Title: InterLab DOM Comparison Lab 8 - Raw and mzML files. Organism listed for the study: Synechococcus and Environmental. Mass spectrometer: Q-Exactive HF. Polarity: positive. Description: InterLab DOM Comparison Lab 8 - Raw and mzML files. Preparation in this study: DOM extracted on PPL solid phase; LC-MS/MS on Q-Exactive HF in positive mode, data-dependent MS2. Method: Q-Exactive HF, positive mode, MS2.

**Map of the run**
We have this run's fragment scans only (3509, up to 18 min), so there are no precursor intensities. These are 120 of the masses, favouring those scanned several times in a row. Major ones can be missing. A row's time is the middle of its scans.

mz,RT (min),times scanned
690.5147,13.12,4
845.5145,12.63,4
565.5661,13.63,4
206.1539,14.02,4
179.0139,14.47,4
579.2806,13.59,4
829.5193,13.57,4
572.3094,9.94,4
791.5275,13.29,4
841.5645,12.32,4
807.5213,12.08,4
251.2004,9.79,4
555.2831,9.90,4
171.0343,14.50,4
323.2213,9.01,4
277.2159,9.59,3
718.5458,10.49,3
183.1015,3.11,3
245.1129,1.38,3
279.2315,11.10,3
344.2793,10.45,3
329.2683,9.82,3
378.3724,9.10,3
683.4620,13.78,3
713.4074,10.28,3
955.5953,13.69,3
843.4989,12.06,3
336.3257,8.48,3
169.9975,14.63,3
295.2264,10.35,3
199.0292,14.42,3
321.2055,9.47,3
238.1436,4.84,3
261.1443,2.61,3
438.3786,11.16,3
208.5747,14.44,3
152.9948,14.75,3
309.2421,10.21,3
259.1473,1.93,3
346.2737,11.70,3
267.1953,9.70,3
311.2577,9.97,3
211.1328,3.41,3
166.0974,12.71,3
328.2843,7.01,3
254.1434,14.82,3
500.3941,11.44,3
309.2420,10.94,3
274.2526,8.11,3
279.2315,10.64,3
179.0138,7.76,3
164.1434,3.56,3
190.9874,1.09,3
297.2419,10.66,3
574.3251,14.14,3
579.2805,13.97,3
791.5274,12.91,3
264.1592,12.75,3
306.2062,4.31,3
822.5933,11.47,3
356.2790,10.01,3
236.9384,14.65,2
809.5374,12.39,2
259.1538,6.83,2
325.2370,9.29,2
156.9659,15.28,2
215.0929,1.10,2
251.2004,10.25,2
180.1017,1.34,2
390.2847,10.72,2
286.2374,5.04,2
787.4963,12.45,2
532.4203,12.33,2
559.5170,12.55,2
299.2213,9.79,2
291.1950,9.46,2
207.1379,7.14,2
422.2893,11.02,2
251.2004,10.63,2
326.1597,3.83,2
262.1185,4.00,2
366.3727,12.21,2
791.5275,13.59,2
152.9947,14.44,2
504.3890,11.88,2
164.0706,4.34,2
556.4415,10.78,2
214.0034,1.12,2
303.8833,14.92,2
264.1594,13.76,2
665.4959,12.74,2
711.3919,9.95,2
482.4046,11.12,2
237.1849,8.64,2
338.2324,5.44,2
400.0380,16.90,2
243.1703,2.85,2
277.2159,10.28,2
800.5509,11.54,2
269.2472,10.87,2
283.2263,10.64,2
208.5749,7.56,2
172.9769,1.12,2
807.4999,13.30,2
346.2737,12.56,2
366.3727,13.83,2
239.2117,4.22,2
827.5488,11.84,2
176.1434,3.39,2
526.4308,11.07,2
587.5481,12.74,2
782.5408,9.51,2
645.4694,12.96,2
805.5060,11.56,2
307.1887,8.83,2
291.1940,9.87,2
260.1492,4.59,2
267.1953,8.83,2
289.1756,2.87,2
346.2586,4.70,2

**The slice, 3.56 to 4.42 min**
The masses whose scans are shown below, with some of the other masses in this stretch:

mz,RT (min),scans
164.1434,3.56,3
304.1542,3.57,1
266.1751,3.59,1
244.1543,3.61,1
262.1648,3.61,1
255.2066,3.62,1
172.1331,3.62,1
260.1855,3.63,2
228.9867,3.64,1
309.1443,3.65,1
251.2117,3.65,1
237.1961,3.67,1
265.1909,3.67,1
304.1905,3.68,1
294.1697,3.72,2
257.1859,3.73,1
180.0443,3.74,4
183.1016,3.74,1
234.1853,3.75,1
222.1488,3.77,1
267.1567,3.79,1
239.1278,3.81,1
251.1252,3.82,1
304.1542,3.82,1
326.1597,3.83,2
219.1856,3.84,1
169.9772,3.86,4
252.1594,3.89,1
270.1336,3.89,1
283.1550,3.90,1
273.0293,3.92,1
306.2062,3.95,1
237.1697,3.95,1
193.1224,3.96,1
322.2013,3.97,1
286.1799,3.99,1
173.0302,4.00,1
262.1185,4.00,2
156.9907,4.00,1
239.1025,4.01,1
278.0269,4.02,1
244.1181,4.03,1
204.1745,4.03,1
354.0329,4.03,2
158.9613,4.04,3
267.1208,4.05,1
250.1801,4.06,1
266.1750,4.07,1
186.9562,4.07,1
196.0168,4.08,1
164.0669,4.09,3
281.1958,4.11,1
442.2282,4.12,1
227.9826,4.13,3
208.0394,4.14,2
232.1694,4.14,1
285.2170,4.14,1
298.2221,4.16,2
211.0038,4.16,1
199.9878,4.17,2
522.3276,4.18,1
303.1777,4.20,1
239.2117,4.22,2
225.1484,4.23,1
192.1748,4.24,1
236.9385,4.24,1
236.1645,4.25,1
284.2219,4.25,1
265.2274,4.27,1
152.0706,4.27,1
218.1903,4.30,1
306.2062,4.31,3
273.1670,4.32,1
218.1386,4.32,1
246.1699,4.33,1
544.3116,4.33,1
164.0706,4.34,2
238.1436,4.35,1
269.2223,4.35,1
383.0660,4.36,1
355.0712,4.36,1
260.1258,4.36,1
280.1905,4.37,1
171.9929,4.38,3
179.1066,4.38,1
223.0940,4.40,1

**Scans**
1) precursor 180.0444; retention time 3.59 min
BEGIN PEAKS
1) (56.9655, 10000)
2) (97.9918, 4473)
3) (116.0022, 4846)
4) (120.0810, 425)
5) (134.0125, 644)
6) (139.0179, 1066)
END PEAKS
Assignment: Probably not a sample metabolite as such: calcium adduct ion, CaC6H10N3O+. (p = 0.94)

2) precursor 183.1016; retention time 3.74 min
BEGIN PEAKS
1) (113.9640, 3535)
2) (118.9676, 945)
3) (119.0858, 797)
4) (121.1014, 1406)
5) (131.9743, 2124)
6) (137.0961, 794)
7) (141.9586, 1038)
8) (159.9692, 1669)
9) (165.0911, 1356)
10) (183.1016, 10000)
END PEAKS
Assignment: Ion formula C10H15O3+; adduct and structure open. A better scan would help confirm this.

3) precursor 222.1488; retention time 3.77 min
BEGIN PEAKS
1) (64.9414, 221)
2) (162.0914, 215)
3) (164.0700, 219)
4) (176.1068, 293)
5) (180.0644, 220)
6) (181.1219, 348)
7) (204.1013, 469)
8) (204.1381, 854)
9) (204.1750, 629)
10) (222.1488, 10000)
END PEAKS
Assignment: Ion formula C13H20NO2+; adduct and structure open.

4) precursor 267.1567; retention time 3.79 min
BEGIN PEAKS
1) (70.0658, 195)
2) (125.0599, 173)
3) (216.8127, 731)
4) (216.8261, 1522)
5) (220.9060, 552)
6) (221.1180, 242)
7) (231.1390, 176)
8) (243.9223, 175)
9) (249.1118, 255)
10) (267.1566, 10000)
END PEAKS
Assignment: Unknown.

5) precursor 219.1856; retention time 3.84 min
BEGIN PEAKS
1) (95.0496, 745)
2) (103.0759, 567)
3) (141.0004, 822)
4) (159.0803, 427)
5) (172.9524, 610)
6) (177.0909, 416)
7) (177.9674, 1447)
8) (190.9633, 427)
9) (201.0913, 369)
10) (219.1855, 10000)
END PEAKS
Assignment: Unknown.

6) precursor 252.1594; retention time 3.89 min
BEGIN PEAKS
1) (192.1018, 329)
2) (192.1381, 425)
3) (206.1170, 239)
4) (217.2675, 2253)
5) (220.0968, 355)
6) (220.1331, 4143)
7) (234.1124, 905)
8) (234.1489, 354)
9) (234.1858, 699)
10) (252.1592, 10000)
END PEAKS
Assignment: Best ion formula, uncertain: C14H22NO3+. (p = 0.67).
Peaks: 192.1018 = C11H14NO2+ loss of C3H8O; 192.1381 = C12H18NO+ loss of C2H4O2; 206.1170 = C12H16NO2+ loss of C2H6O; 220.1331 = C13H18NO2+ loss of CH4O; 234.1489 = C14H20NO2+ loss of H2O; 252.1592 = C14H22NO3+ precursor

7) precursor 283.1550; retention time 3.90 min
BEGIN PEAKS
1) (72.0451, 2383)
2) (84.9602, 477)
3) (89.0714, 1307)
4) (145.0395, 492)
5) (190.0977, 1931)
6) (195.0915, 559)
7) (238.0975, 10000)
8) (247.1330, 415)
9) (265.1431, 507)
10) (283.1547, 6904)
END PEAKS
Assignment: C16H19N4O+; most likely C16H18N4O as [M+H]+. No structure assigned. (p = 0.88). Likely class: Benzene and substituted derivatives.
Possible structures for C16H18N4O [M+H]+ (probability): CN(C)C(=O)NC(=Nc1ccccc1)Nc1ccccc1 (in silico) 0.19; none of these 0.81
Peaks: 72.0451 = C3H6NO+; 89.0714 = C3H9N2O+; 145.0395 = C8H5N2O+; 190.0977 = C10H12N3O+ loss of C6H7N; 195.0915 = C13H11N2+ loss of C3H8N2O; 238.0975 = C14H12N3O+ loss of C2H7N; 283.1547 = C16H19N4O+ precursor

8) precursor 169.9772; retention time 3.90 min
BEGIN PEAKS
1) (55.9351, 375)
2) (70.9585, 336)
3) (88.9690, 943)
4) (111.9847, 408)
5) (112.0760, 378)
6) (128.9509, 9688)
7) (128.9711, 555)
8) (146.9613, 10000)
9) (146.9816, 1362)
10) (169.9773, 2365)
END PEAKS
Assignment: Reads as inorganic or metal-containing ion. (p = 0.80)

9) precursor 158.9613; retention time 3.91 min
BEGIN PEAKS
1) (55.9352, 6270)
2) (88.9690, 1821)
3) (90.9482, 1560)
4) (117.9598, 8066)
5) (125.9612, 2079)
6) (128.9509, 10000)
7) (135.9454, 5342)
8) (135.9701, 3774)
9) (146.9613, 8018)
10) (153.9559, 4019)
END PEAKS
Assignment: Reads as salt cluster ion. (p = 0.80)

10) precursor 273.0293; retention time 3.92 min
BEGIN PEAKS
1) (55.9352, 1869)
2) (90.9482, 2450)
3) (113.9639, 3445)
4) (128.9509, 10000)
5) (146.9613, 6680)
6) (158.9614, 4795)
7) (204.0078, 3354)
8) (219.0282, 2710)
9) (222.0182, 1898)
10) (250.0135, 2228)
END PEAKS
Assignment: Reads as inorganic or metal-containing ion. (p = 0.80)

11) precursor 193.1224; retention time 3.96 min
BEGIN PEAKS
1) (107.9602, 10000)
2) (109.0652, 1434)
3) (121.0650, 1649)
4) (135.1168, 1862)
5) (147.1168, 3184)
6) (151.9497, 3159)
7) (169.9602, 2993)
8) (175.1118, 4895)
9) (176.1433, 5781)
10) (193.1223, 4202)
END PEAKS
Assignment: Ion formula C12H17O2+; adduct and structure open.

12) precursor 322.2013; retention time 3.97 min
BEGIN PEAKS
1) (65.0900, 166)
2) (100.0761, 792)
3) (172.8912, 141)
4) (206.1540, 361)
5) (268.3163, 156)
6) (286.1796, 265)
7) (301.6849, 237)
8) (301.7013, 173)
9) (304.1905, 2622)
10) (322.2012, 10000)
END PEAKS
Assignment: C18H28NO4+; most likely C18H27NO4 as [M+H]+. No structure assigned. (p = 0.72).
Possible structures for C18H27NO4 [M+H]+ (probability): CC12CCC3C(CCC(=O)C3(C)CCC(=O)O)C1CCC(=O)N2 0.17; none of these 0.83
Peaks: 100.0761 = C5H10NO+; 206.1540 = C13H20NO+; 304.1905 = C18H26NO3+ loss of H2O; 322.2012 = C18H28NO4+ precursor

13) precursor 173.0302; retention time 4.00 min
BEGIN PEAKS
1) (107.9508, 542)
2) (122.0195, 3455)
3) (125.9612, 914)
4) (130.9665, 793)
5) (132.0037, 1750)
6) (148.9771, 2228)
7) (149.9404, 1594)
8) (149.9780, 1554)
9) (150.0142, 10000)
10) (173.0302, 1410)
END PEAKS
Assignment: Reads as inorganic or metal-containing ion. A better scan would help confirm this. (p = 0.78)

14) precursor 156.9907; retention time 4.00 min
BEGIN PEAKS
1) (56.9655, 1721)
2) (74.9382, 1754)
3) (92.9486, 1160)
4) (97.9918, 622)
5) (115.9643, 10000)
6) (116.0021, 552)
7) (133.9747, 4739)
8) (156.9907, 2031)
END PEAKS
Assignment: Reads as inorganic or metal-containing ion. (p = 0.80)

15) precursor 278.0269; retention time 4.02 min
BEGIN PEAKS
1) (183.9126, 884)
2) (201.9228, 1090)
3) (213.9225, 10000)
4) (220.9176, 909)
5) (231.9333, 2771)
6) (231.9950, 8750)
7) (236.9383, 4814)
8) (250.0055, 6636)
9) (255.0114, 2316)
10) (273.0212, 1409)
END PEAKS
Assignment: Reads as inorganic or metal-containing ion. (p = 0.80)

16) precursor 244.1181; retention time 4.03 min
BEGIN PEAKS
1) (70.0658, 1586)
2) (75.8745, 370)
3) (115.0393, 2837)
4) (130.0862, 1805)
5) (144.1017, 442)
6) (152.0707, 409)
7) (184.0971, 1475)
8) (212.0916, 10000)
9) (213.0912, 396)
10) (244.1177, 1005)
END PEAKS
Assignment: C11H18NO5+; most likely C11H17NO5 as [M+H]+. No structure assigned. (p = 0.71). Likely class: Carboxylic acids and derivatives. A better scan would help confirm this.
Possible structures for C11H17NO5 [M+H]+ (probability): methyl 1-(4-methoxy-4-oxobutanoyl)pyrrolidine-2-carboxylate, COC(=O)CCC(=O)N1CCCC1C(=O)OC 0.24; none of these 0.76
Peaks: 70.0658 = C4H8N+; 115.0393 = C5H7O3+; 130.0862 = C6H12NO2+; 144.1017 = C7H14NO2+; 152.0707 = C8H10NO2+ loss of C3H8O3; 184.0971 = C9H14NO3+ loss of C2H4O2; 212.0916 = C10H14NO4+ loss of CH4O; 244.1177 = C11H18NO5+ precursor

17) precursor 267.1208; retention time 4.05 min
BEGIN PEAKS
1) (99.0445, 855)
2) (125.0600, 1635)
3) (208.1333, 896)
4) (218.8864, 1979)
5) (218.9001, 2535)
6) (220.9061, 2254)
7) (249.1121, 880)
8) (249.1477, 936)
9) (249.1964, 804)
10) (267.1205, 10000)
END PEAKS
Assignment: Fragments with one fitting formula: 125.0600 C7H9O2+, 99.0445 C5H7O2+.

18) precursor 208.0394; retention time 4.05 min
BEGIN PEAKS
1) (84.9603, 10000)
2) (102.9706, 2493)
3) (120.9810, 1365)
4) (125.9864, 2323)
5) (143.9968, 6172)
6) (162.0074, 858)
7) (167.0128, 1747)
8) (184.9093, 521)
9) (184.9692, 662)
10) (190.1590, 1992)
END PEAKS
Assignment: Probably not a sample metabolite as such: calcium adduct ion, CaC7H10N3O2+. (p = 0.80)

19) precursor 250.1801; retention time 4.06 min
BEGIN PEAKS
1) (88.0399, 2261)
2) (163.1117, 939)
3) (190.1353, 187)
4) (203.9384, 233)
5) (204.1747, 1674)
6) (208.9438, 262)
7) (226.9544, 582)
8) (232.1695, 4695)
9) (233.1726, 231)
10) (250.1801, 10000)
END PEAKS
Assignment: C15H24NO2+; most likely C15H23NO2 as [M+H]+. No structure assigned. (p = 0.89).
Possible structures for C15H23NO2 [M+H]+ (probability): 10-pyridin-3-yldecanoic acid, O=C(O)CCCCCCCCCc1cccnc1 0.07; 10-pyridin-2-yldecanoic acid, O=C(O)CCCCCCCCCc1ccccn1 0.04; none of these 0.89
Peaks: 88.0399 = C3H6NO2+; 163.1117 = C11H15O+ loss of C4H9NO; 204.1747 = C14H22N+ loss of CH2O2; 232.1695 = C15H22NO+ loss of H2O; 250.1801 = C15H24NO2+ precursor

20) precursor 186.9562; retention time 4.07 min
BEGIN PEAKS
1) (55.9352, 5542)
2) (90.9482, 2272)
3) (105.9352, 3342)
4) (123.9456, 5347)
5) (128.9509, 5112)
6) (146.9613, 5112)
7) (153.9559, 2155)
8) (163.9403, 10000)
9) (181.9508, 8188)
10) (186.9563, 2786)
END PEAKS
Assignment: Reads as inorganic or metal-containing ion. (p = 0.80)

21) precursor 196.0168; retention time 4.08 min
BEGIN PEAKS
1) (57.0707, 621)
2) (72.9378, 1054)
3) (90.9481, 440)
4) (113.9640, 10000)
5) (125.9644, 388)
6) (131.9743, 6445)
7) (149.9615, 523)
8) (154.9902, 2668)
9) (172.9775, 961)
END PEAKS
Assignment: Reads as inorganic or metal-containing ion. (p = 0.80)

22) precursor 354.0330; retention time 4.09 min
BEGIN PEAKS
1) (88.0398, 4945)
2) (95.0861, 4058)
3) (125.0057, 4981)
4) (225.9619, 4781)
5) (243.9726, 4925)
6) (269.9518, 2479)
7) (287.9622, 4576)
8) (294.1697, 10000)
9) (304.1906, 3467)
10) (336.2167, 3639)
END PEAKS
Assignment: Reads as inorganic or metal-containing ion. A better scan would help confirm this. (p = 0.78)

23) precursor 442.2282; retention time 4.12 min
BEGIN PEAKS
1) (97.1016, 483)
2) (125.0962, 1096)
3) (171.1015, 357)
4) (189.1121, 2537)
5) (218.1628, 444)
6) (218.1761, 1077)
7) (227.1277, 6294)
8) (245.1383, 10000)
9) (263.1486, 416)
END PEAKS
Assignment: Tentatively the lipid MGMG 9:1;O2 (C18H32O11, [M+NH4]+). (p = 0.78).
Peaks: 97.1016 = C7H13+; 125.0962 = C8H13O+; 189.1121 = C9H17O4+; 218.1761 = C11H24NO3+; 227.1277 = C12H19O4+; 245.1383 = C12H21O5+; 263.1486 = C12H23O6+

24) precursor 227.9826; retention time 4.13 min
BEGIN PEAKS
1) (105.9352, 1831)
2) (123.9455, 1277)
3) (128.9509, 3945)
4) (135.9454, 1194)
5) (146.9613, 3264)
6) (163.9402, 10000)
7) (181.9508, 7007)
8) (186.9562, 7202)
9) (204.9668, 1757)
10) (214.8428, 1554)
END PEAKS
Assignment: Reads as inorganic or metal-containing ion. (p = 0.80)

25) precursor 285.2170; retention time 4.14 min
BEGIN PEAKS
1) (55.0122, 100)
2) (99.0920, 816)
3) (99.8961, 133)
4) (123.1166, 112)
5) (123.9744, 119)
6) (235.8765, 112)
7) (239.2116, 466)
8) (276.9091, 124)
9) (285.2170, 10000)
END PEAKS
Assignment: C15H29N2O3+; most likely C15H28N2O3 as [M+H]+. No structure assigned. (p = 0.81).
Peaks: 99.0920 = C5H11N2+; 123.1166 = C9H15+; 239.2116 = C14H27N2O+ loss of CH2O2; 285.2170 = C15H29N2O3+ precursor

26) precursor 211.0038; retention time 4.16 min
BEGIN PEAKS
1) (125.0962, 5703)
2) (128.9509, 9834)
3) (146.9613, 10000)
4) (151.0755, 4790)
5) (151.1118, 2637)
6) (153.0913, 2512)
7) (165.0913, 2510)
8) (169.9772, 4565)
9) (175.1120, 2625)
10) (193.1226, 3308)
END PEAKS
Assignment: Probably not a sample metabolite as such: iron adduct ion, FeC6H9N3O2+. (p = 0.72)

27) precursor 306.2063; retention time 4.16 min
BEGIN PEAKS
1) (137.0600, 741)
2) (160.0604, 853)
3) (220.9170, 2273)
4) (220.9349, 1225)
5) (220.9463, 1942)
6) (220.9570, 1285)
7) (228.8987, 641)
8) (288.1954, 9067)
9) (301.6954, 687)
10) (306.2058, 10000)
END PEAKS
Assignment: C18H28NO3+; most likely C18H27NO3 as [M+H]+. No structure assigned. (p = 0.74).
Peaks: 137.0600 = C8H9O2+; 288.1954 = C18H26NO2+ loss of H2O; 306.2058 = C18H28NO3+ precursor

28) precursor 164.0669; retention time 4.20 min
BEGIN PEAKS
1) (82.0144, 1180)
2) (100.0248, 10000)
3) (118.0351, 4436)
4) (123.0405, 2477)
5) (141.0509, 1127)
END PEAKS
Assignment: Probably not a sample metabolite as such: magnesium adduct ion, MgC6H10N3O+. (p = 0.56)

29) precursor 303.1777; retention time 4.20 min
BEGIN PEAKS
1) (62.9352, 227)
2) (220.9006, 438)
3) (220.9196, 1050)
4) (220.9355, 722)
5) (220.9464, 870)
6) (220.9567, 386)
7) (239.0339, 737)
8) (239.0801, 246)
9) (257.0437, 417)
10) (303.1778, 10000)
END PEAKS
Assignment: Ion formula C13H28NaO6+; adduct and structure open. Another ion of the same compound would help confirm this.

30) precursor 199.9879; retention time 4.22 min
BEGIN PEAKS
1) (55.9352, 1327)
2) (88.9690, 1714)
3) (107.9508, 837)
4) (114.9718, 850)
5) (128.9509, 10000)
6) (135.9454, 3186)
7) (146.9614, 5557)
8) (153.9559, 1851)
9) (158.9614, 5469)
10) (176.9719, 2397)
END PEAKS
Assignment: Reads as inorganic or metal-containing ion. (p = 0.80)

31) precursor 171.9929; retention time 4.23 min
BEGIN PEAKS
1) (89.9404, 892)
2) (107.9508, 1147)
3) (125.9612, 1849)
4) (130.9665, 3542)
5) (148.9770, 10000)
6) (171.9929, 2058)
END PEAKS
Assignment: Reads as inorganic or metal-containing ion. (p = 0.80)

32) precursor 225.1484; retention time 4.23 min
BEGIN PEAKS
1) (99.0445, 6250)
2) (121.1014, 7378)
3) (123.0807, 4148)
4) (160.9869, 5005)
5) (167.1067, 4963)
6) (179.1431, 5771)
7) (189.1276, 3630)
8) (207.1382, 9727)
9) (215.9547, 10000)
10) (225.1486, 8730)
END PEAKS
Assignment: Ion formula C13H21O3+; adduct and structure open. (p = 0.99).
Peaks: 99.0445 = C5H7O2+; 121.1014 = C9H13+; 123.0807 = C8H11O+; 167.1067 = C10H15O2+ loss of C3H6O; 179.1431 = C12H19O+ loss of CH2O2; 189.1276 = C13H17O+ loss of 2 H2O; 207.1382 = C13H19O2+ loss of H2O; 225.1486 = C13H21O3+ precursor

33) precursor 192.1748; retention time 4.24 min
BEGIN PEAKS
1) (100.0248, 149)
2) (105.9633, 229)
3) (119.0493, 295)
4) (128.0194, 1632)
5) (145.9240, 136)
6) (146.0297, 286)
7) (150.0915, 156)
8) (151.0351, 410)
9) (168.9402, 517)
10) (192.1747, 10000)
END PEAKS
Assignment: No annotation.

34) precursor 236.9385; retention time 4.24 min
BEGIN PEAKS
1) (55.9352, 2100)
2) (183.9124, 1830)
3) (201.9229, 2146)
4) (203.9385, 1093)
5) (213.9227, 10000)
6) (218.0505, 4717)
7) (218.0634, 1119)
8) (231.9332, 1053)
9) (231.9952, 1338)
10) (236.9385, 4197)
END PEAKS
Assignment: Reads as inorganic or metal-containing ion. (p = 0.80)

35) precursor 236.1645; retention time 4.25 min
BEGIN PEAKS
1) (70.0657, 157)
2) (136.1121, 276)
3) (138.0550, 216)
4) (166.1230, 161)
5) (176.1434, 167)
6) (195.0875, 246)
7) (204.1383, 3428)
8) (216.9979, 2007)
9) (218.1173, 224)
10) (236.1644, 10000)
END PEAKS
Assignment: Best ion formula, uncertain: C14H22NO2+. (p = 0.89).
Peaks: 70.0657 = C4H8N+; 136.1121 = C9H14N+; 138.0550 = C7H8NO2+ loss of C7H14; 166.1230 = C10H16NO+ loss of C4H6O; 176.1434 = C12H18N+ loss of C2H4O2; 204.1383 = C13H18NO+ loss of CH4O; 236.1644 = C14H22NO2+ precursor

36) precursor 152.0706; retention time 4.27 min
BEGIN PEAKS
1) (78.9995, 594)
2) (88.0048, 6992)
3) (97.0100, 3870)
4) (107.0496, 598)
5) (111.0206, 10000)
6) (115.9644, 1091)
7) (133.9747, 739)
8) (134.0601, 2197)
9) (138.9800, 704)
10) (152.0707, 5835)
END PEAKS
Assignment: Ion formula C8H10NO2+; adduct and structure open. Some main peaks are unassigned, so the spectrum may be mixed.

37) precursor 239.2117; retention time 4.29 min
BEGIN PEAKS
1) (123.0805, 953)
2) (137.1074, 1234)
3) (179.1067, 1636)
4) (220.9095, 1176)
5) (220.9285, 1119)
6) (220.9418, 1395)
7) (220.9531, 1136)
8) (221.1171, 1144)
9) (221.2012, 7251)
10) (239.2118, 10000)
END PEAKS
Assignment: Ion formula C14H27N2O+; adduct and structure open. A better scan would help confirm this.

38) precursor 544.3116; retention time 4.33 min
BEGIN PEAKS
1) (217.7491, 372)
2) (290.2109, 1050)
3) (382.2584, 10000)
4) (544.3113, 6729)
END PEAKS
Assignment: Best ion formula, uncertain: C27H46NO10+. (p = 0.68).
Peaks: 382.2584 = C21H36NO5+; 544.3113 = C27H46NO10+ precursor

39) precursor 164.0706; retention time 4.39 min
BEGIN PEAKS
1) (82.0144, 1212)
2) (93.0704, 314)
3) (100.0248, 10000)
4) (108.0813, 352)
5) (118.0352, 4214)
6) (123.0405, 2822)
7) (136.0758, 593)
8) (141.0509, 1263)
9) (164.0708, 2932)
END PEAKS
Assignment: Ion formula C9H10NO2+; adduct and structure open. A better scan would help confirm this. Some main peaks are unassigned, so the spectrum may be mixed.

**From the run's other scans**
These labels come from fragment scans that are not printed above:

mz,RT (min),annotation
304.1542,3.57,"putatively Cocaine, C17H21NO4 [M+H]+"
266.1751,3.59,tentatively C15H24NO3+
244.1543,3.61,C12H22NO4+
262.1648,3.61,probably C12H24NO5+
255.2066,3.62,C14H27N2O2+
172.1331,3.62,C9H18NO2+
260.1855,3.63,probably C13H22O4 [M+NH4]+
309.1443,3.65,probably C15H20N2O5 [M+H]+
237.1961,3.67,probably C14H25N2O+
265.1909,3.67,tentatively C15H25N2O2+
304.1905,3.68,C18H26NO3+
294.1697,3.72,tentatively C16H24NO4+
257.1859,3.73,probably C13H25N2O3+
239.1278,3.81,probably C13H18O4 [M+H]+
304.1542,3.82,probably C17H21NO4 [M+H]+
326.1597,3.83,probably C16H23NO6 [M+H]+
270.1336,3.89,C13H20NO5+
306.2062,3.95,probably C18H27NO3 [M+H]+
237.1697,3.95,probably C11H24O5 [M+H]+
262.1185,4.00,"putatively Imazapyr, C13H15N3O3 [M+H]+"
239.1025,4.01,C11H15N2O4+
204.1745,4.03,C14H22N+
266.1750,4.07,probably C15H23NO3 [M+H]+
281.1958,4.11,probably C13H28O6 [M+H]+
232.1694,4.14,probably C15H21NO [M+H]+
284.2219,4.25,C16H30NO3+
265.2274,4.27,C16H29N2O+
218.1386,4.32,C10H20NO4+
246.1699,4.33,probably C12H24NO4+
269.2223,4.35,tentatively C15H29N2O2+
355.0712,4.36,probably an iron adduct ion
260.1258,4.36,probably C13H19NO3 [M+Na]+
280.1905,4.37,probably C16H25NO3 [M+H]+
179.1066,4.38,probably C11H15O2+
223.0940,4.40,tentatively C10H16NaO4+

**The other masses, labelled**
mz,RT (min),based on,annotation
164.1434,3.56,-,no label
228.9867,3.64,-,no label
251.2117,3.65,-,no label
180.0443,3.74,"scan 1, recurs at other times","probably a calcium adduct ion (perhaps background, or a peak's tail)"
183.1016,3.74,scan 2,probably C10H15O3+
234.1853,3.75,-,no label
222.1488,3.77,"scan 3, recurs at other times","probably C13H20NO2+ (perhaps background, or a peak's tail)"
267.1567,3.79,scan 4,no label
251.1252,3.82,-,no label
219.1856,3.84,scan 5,no label
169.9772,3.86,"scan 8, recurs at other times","probably an inorganic or metal-containing ion (perhaps background, or a peak's tail)"
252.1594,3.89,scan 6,tentatively C14H22NO3+
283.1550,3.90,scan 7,probably C16H18N4O [M+H]+
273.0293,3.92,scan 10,probably an inorganic or metal-containing ion
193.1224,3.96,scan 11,probably C12H17O2+
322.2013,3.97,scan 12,probably C18H27NO4 [M+H]+
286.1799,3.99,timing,probably [M+H-2H2O]+ of the molecule that gives 322.2013 (C18H27NO4)
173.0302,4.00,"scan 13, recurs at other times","probably an inorganic or metal-containing ion (perhaps background, or a peak's tail)"
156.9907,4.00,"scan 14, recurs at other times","probably an inorganic or metal-containing ion (perhaps background, or a peak's tail)"
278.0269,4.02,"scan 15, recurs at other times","probably an inorganic or metal-containing ion (perhaps background, or a peak's tail)"
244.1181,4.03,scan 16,probably C11H17NO5 [M+H]+
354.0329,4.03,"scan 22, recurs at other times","probably an inorganic or metal-containing ion (perhaps background, or a peak's tail)"
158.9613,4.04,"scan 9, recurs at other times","probably a salt cluster ion (perhaps background, or a peak's tail)"
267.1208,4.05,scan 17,no label
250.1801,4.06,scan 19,probably C15H23NO2 [M+H]+
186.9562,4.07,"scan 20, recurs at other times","probably an inorganic or metal-containing ion (perhaps background, or a peak's tail)"
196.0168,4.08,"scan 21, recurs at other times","probably an inorganic or metal-containing ion (perhaps background, or a peak's tail)"
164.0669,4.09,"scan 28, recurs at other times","probably a magnesium adduct ion (perhaps background, or a peak's tail)"
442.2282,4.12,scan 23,"tentatively MGMG 9:1;O2, C18H32O11 [M+NH4]+"
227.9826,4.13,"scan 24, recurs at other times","probably an inorganic or metal-containing ion (perhaps background, or a peak's tail)"
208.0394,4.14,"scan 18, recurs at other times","probably a calcium adduct ion (perhaps background, or a peak's tail)"
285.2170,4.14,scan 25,probably C15H28N2O3 [M+H]+
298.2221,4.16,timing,probably [M+NH4]+ of the molecule that gives 281.1958 (C13H28O6)
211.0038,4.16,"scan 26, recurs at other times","probably an iron adduct ion (perhaps background, or a peak's tail)"
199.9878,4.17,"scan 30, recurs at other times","probably an inorganic or metal-containing ion (perhaps background, or a peak's tail)"
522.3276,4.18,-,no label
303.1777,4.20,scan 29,probably C13H28NaO6+
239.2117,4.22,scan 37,probably C14H27N2O+
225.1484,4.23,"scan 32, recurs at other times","C13H21O3+ (perhaps background, or a peak's tail)"
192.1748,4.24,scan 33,no label
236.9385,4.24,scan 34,probably an inorganic or metal-containing ion
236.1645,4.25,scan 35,tentatively C14H22NO2+
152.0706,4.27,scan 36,probably C8H10NO2+ (the spectrum may be mixed)
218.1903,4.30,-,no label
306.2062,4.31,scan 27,probably C18H27NO3 [M+H]+
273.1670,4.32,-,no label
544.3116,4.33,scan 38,tentatively C27H46NO10+
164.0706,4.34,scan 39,probably C9H10NO2+ (the spectrum may be mixed)
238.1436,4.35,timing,probably [M+H]+ of the molecule that gives 260.1258 (C13H19NO3)
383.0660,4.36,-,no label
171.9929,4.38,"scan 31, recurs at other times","probably an inorganic or metal-containing ion (perhaps background, or a peak's tail)"

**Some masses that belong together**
- At 3.97 min, 2 masses probably come from one molecule, C18H27NO4: 322.2013 [M+H]+ and 286.1799 [M+H-2H2O]+.
- At 4.11 min, 2 masses probably come from one molecule, C13H28O6: 281.1958 [M+H]+ and 298.2221 [M+NH4]+.
- At 4.36 min, 2 masses probably come from one molecule, C13H19NO3: 260.1258 [M+Na]+ and 238.1436 [M+H]+.